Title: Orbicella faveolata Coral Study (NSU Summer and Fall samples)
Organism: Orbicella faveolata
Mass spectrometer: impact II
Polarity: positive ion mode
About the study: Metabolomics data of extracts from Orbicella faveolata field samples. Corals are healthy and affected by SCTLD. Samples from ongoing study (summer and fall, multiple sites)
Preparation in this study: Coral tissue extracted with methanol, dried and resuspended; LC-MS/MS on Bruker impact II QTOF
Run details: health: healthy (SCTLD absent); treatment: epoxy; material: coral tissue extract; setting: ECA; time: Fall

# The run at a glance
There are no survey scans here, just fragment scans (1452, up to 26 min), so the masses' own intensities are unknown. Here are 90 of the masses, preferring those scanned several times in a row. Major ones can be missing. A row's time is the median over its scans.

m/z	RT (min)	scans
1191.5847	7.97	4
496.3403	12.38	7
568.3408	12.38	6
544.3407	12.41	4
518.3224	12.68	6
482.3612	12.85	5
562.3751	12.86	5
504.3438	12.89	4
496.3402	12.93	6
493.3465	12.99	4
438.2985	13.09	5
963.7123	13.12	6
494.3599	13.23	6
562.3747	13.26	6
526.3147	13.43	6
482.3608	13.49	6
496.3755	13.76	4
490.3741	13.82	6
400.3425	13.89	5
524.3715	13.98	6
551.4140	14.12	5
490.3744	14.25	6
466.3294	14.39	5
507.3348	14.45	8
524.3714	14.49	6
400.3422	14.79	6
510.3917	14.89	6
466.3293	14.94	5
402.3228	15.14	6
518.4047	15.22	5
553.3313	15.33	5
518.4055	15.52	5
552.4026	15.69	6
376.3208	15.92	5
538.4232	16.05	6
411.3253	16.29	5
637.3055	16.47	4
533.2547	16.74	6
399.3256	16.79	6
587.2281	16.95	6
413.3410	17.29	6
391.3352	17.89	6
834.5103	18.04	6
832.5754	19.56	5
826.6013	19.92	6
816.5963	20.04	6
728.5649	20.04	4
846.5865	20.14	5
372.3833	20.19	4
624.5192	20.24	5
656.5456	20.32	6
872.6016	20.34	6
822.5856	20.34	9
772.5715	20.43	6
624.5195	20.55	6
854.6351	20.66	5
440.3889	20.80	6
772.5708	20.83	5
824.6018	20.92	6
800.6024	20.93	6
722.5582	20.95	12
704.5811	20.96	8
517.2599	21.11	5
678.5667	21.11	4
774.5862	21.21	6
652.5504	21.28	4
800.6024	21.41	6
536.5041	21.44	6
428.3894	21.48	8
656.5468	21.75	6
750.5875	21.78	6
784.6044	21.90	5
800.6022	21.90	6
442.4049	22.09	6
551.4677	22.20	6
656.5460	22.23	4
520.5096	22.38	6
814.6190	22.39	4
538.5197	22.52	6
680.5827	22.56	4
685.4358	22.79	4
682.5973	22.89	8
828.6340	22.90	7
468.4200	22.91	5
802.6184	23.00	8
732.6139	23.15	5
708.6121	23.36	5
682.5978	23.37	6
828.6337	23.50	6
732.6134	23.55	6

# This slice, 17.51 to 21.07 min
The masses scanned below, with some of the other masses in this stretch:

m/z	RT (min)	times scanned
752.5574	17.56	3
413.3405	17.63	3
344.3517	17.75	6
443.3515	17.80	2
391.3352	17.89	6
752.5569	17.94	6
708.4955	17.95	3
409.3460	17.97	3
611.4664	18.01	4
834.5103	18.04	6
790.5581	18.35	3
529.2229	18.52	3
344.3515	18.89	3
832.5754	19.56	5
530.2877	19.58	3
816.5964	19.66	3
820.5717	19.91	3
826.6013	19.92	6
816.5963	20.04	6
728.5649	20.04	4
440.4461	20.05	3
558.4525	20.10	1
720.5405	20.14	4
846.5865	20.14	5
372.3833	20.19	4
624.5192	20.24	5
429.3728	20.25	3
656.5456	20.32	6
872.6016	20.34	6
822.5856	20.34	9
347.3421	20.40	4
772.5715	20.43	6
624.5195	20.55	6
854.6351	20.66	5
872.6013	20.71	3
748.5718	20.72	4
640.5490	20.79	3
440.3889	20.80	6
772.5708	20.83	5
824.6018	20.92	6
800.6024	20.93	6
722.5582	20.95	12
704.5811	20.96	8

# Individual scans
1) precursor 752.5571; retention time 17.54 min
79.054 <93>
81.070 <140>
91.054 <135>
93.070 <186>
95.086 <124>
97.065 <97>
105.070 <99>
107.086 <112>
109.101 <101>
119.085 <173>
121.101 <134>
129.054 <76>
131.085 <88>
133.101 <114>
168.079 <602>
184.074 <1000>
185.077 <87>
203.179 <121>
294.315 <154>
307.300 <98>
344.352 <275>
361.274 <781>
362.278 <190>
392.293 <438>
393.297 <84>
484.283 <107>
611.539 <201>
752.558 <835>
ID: Fragments: 361.274 C23H37O3+, 168.079 C5H15NO3P+. Ion formula C43H79NO7P+; adduct and structure open.

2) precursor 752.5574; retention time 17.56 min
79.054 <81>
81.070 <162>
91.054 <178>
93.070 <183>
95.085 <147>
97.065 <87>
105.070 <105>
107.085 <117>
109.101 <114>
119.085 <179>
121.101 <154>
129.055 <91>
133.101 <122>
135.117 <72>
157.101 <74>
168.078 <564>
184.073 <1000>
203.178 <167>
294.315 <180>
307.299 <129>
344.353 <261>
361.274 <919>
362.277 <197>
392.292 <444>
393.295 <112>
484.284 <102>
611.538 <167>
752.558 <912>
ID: Assigned product ions: 361.274 C23H37O3+, 168.078 C5H15NO3P+. Ion formula C43H79NO7P+; adduct and structure open.

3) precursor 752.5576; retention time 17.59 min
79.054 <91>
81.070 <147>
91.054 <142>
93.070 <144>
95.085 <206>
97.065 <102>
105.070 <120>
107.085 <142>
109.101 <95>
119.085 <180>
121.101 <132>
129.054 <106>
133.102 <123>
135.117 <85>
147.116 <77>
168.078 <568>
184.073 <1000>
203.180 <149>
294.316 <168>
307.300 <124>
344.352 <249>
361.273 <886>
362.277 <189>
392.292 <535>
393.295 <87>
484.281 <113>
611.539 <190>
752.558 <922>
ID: Ion formula C43H79NO7P+; adduct and structure open.

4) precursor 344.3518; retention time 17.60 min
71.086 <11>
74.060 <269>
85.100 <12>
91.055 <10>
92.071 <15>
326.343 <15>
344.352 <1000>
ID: Assigned ions: 326.343 C21H44NO+, 92.071 C3H10NO2+, 85.100 C6H13+, 74.060 C3H8NO+. Ion formula C21H46NO2+; adduct and structure open.

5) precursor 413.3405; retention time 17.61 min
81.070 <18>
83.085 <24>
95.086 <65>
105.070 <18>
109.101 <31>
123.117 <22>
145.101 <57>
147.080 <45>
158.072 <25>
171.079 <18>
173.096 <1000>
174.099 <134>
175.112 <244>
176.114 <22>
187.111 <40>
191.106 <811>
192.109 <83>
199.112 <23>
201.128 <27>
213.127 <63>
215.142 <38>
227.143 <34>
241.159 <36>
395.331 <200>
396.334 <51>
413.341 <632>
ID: Peaks explained: 395.331 C28H43O+, 191.106 C12H15O2+, 175.112 C12H15O+, 173.096 C12H13O+. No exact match. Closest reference: Ergosterol peroxide, CC(C)C(C)C=CC(C)C1CCC2C1(C)CCC1C23C=CC2(CC(O)CCC12C)OO3 ([M+H-H2O]+ 411.3258), shifted by +2.0157 (+H2). (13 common, 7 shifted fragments) That gives C28H45O2+. Reads as two more hydrogens (a reduced form). The link is tentative.

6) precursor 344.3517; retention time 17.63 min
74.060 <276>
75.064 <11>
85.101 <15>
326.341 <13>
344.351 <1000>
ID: Assigned product ions: 85.101 C6H13+, 74.060 C3H8NO+. C21H46NO2+; most likely C21H45NO2 as [M+H]+. No structure assigned.
Chance of each structure for C21H45NO2 [M+H]+:
1-amino-3-octadecoxypropan-2-ol, CCCCCCCCCCCCCCCCCCOCC(O)CN 11%
2-amino-3-octadecoxypropan-1-ol, CCCCCCCCCCCCCCCCCCOCC(N)CO 4%
not listed 85%

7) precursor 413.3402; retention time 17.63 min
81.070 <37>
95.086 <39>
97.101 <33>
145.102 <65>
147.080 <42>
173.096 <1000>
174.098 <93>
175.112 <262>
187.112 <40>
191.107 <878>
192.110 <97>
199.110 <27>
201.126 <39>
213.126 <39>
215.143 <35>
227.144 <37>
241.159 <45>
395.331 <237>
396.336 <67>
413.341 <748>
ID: Peaks explained: 395.331 C28H43O+, 241.159 C17H21O+, 191.107 C12H15O2+, 175.112 C12H15O+, 173.096 C12H13O+, 145.102 C11H13+. C28H45O2+; most likely C28H44O2 as [M+H]+. No structure assigned.
Chance of each structure for C28H44O2 [M+H]+:
CC(C)C(C)CCC(C)C1CCC2C3=C(CCC21C)C1(C)CCC(O)CC1=CC3=O (in silico) 20%
not listed 80%

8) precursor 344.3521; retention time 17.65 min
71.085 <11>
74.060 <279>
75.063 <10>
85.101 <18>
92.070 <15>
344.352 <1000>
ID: Peaks explained: 92.070 C3H10NO2+, 85.101 C6H13+, 74.060 C3H8NO+. C21H46NO2+; most likely C21H45NO2 as [M+H]+. No structure assigned.
Chance of each structure for C21H45NO2 [M+H]+:
1-amino-3-octadecoxypropan-2-ol, CCCCCCCCCCCCCCCCCCOCC(O)CN 11%
2-amino-3-octadecoxypropan-1-ol, CCCCCCCCCCCCCCCCCCOCC(N)CO 4%
not listed 85%

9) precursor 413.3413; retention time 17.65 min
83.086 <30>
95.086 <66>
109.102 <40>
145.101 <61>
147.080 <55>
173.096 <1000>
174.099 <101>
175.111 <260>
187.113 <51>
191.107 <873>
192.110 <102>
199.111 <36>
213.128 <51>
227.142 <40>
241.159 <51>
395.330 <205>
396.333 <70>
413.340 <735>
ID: Assigned ions: 395.330 C28H43O+, 191.107 C12H15O2+, 175.111 C12H15O+, 173.096 C12H13O+, 145.101 C11H13+, 95.086 C7H11+. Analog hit: Ergosterol peroxide | CC(C)C(C)C=CC(C)C1CCC2C1(C)CCC1C23C=CC2(CC(O)CCC12C)OO3 | [M+H-H2O]+ | delta +2.0157 | +H2. 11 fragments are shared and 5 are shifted. That gives C28H45O2+. Most simply two more hydrogens (a reduced form), position undetermined. The link is tentative.

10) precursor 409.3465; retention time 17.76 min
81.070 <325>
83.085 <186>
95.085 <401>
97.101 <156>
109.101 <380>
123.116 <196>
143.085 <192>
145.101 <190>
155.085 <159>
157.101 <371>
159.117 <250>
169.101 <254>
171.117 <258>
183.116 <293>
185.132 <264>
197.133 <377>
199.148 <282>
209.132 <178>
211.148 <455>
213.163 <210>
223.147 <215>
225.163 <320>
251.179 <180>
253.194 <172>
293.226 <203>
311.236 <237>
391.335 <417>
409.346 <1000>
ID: Peaks explained: 391.335 C29H43+, 211.148 C16H19+, 197.133 C15H17+, 157.101 C12H13+, 109.101 C8H13+, 95.085 C7H11+. Ion formula C29H45O+; adduct and structure open.
Chance of each structure:
CCC(C)C(C)C=CC(C)C1CCC2C3=CC(O)C4(O)CC(O)CCC4(C)C3CCC21C as [M+H-2H2O]+ 6%
CCC(C=CC(C)C1CC=C2C3=CC=C4CC(O)CCC4(C)C3CCC21C)C(C)C as [M+H]+ 4%
23-methylergosta-7, 22-diene-3beta, 5alpha, 6beta-triol, CC(=CC(C)C1CCC2C3=CC(O)C4(O)CC(O)CCC4(C)C3CCC21C)C(C)C(C)C as [M+H-2H2O]+ 3%
not listed 87%

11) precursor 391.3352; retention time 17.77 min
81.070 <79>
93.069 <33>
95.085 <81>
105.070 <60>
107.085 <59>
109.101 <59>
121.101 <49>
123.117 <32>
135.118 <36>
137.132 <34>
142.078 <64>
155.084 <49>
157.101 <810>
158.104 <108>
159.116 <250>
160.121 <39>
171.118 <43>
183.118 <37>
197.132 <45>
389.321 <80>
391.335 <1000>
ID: Ion formula C29H43+; adduct and structure open. Another ion of the same compound would help confirm this.

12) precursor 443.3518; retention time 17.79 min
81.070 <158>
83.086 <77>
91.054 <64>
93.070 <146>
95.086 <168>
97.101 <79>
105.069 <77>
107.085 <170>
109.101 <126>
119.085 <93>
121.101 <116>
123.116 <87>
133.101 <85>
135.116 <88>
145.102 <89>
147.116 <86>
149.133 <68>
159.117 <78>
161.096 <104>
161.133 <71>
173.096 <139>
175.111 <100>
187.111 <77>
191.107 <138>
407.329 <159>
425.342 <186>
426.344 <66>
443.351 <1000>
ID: Fragments: 425.342 C29H45O2+, 107.085 C8H11+. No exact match. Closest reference: Ergosterol peroxide, CC(C)C(C)C=CC(C)C1CCC2C1(C)CCC1C23C=CC2(CC(O)CCC12C)OO3 ([M+H]+ 429.3363), shifted by +14.0157 (+CH2). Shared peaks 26, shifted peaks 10. Formula C29H46O3, [M+H]+. Suggests one more CH2 (methylated form or homolog). Treat the relationship as a lead only.

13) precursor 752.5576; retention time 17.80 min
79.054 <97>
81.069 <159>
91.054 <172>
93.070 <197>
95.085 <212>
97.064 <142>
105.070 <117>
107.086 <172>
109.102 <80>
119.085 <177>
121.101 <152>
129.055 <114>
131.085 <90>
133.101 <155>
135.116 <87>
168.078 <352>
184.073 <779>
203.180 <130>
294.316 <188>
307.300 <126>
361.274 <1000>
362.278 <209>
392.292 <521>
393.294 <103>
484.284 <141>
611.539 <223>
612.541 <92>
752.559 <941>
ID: Assigned ions: 611.539 C41H71O3+, 361.274 C23H37O3+, 168.078 C5H15NO3P+, 95.085 C7H11+. Ion formula C43H79NO7P+; adduct and structure open.

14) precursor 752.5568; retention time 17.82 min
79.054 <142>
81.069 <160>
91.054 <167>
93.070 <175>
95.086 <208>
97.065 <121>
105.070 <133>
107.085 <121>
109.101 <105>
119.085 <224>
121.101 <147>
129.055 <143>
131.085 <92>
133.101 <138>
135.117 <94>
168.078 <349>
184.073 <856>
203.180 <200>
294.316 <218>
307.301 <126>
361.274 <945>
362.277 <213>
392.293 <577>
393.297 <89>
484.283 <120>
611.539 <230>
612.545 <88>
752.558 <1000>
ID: Peaks explained: 611.539 C41H71O3+, 361.274 C23H37O3+, 168.078 C5H15NO3P+, 119.085 C9H11+. Ion formula C43H79NO7P+; adduct and structure open.

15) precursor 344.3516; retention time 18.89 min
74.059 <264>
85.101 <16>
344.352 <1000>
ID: Assigned product ions: 85.101 C6H13+, 74.059 C3H8NO+. C21H46NO2+; most likely C21H45NO2 as [M+H]+. No structure assigned.
Chance of each structure for C21H45NO2 [M+H]+:
1-amino-3-octadecoxypropan-2-ol, CCCCCCCCCCCCCCCCCCOCC(O)CN 11%
2-amino-3-octadecoxypropan-1-ol, CCCCCCCCCCCCCCCCCCOCC(N)CO 4%
not listed 85%

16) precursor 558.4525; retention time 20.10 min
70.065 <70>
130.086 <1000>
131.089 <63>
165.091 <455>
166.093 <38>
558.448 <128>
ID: Formula candidates: C35H60NO4+, score 0.66. Under C35H60NO4+: assigned product ions: 165.091 C10H13O2+, 130.086 C6H12NO2+, 70.065 C4H8N+.

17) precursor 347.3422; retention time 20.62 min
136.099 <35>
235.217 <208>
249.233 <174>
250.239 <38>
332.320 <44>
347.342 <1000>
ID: Best ion formula, uncertain: C23H43N2+. A better scan would help confirm this.

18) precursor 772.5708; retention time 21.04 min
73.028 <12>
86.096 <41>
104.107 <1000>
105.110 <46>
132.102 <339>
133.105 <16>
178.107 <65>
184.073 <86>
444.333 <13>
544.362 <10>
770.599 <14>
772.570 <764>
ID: C44H79NNaO8+; most likely C44H79NO8 as [M+Na]+. No structure assigned. Another ion of the same compound would help confirm this.

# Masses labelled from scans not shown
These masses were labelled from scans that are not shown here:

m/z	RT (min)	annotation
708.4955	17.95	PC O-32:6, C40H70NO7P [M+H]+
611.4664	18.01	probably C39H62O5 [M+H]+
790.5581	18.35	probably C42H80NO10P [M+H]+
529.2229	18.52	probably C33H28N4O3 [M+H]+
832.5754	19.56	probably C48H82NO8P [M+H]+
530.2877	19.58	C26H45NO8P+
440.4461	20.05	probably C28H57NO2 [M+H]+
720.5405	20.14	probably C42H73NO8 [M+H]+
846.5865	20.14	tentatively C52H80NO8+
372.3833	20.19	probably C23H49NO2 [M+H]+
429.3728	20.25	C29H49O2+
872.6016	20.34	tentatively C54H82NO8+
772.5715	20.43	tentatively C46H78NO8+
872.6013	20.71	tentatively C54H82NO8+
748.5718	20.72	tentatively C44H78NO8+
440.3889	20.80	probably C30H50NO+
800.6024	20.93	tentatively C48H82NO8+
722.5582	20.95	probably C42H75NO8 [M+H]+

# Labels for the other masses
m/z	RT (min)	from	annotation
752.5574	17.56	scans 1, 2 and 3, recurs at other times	C43H79NO7P+ (perhaps background, or a peak's tail)
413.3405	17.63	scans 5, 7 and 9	probably C28H44O2 [M+H]+
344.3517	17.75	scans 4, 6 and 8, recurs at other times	probably C21H45NO2 [M+H]+ (perhaps background, or a peak's tail)
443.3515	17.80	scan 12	probably C29H46O3 [M+H]+
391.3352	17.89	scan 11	probably C29H43+
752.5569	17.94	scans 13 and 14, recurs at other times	C43H79NO7P+ (perhaps background, or a peak's tail)
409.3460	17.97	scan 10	C29H45O+
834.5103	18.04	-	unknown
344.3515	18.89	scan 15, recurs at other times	probably C21H45NO2 [M+H]+ (perhaps background, or a peak's tail)
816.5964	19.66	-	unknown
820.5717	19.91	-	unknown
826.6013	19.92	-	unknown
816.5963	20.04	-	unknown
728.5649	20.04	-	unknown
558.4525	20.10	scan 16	unknown
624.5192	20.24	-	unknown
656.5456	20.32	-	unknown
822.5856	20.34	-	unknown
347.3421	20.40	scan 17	tentatively C23H43N2+
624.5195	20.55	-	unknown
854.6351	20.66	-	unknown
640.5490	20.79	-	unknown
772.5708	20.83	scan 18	probably C44H79NO8 [M+Na]+
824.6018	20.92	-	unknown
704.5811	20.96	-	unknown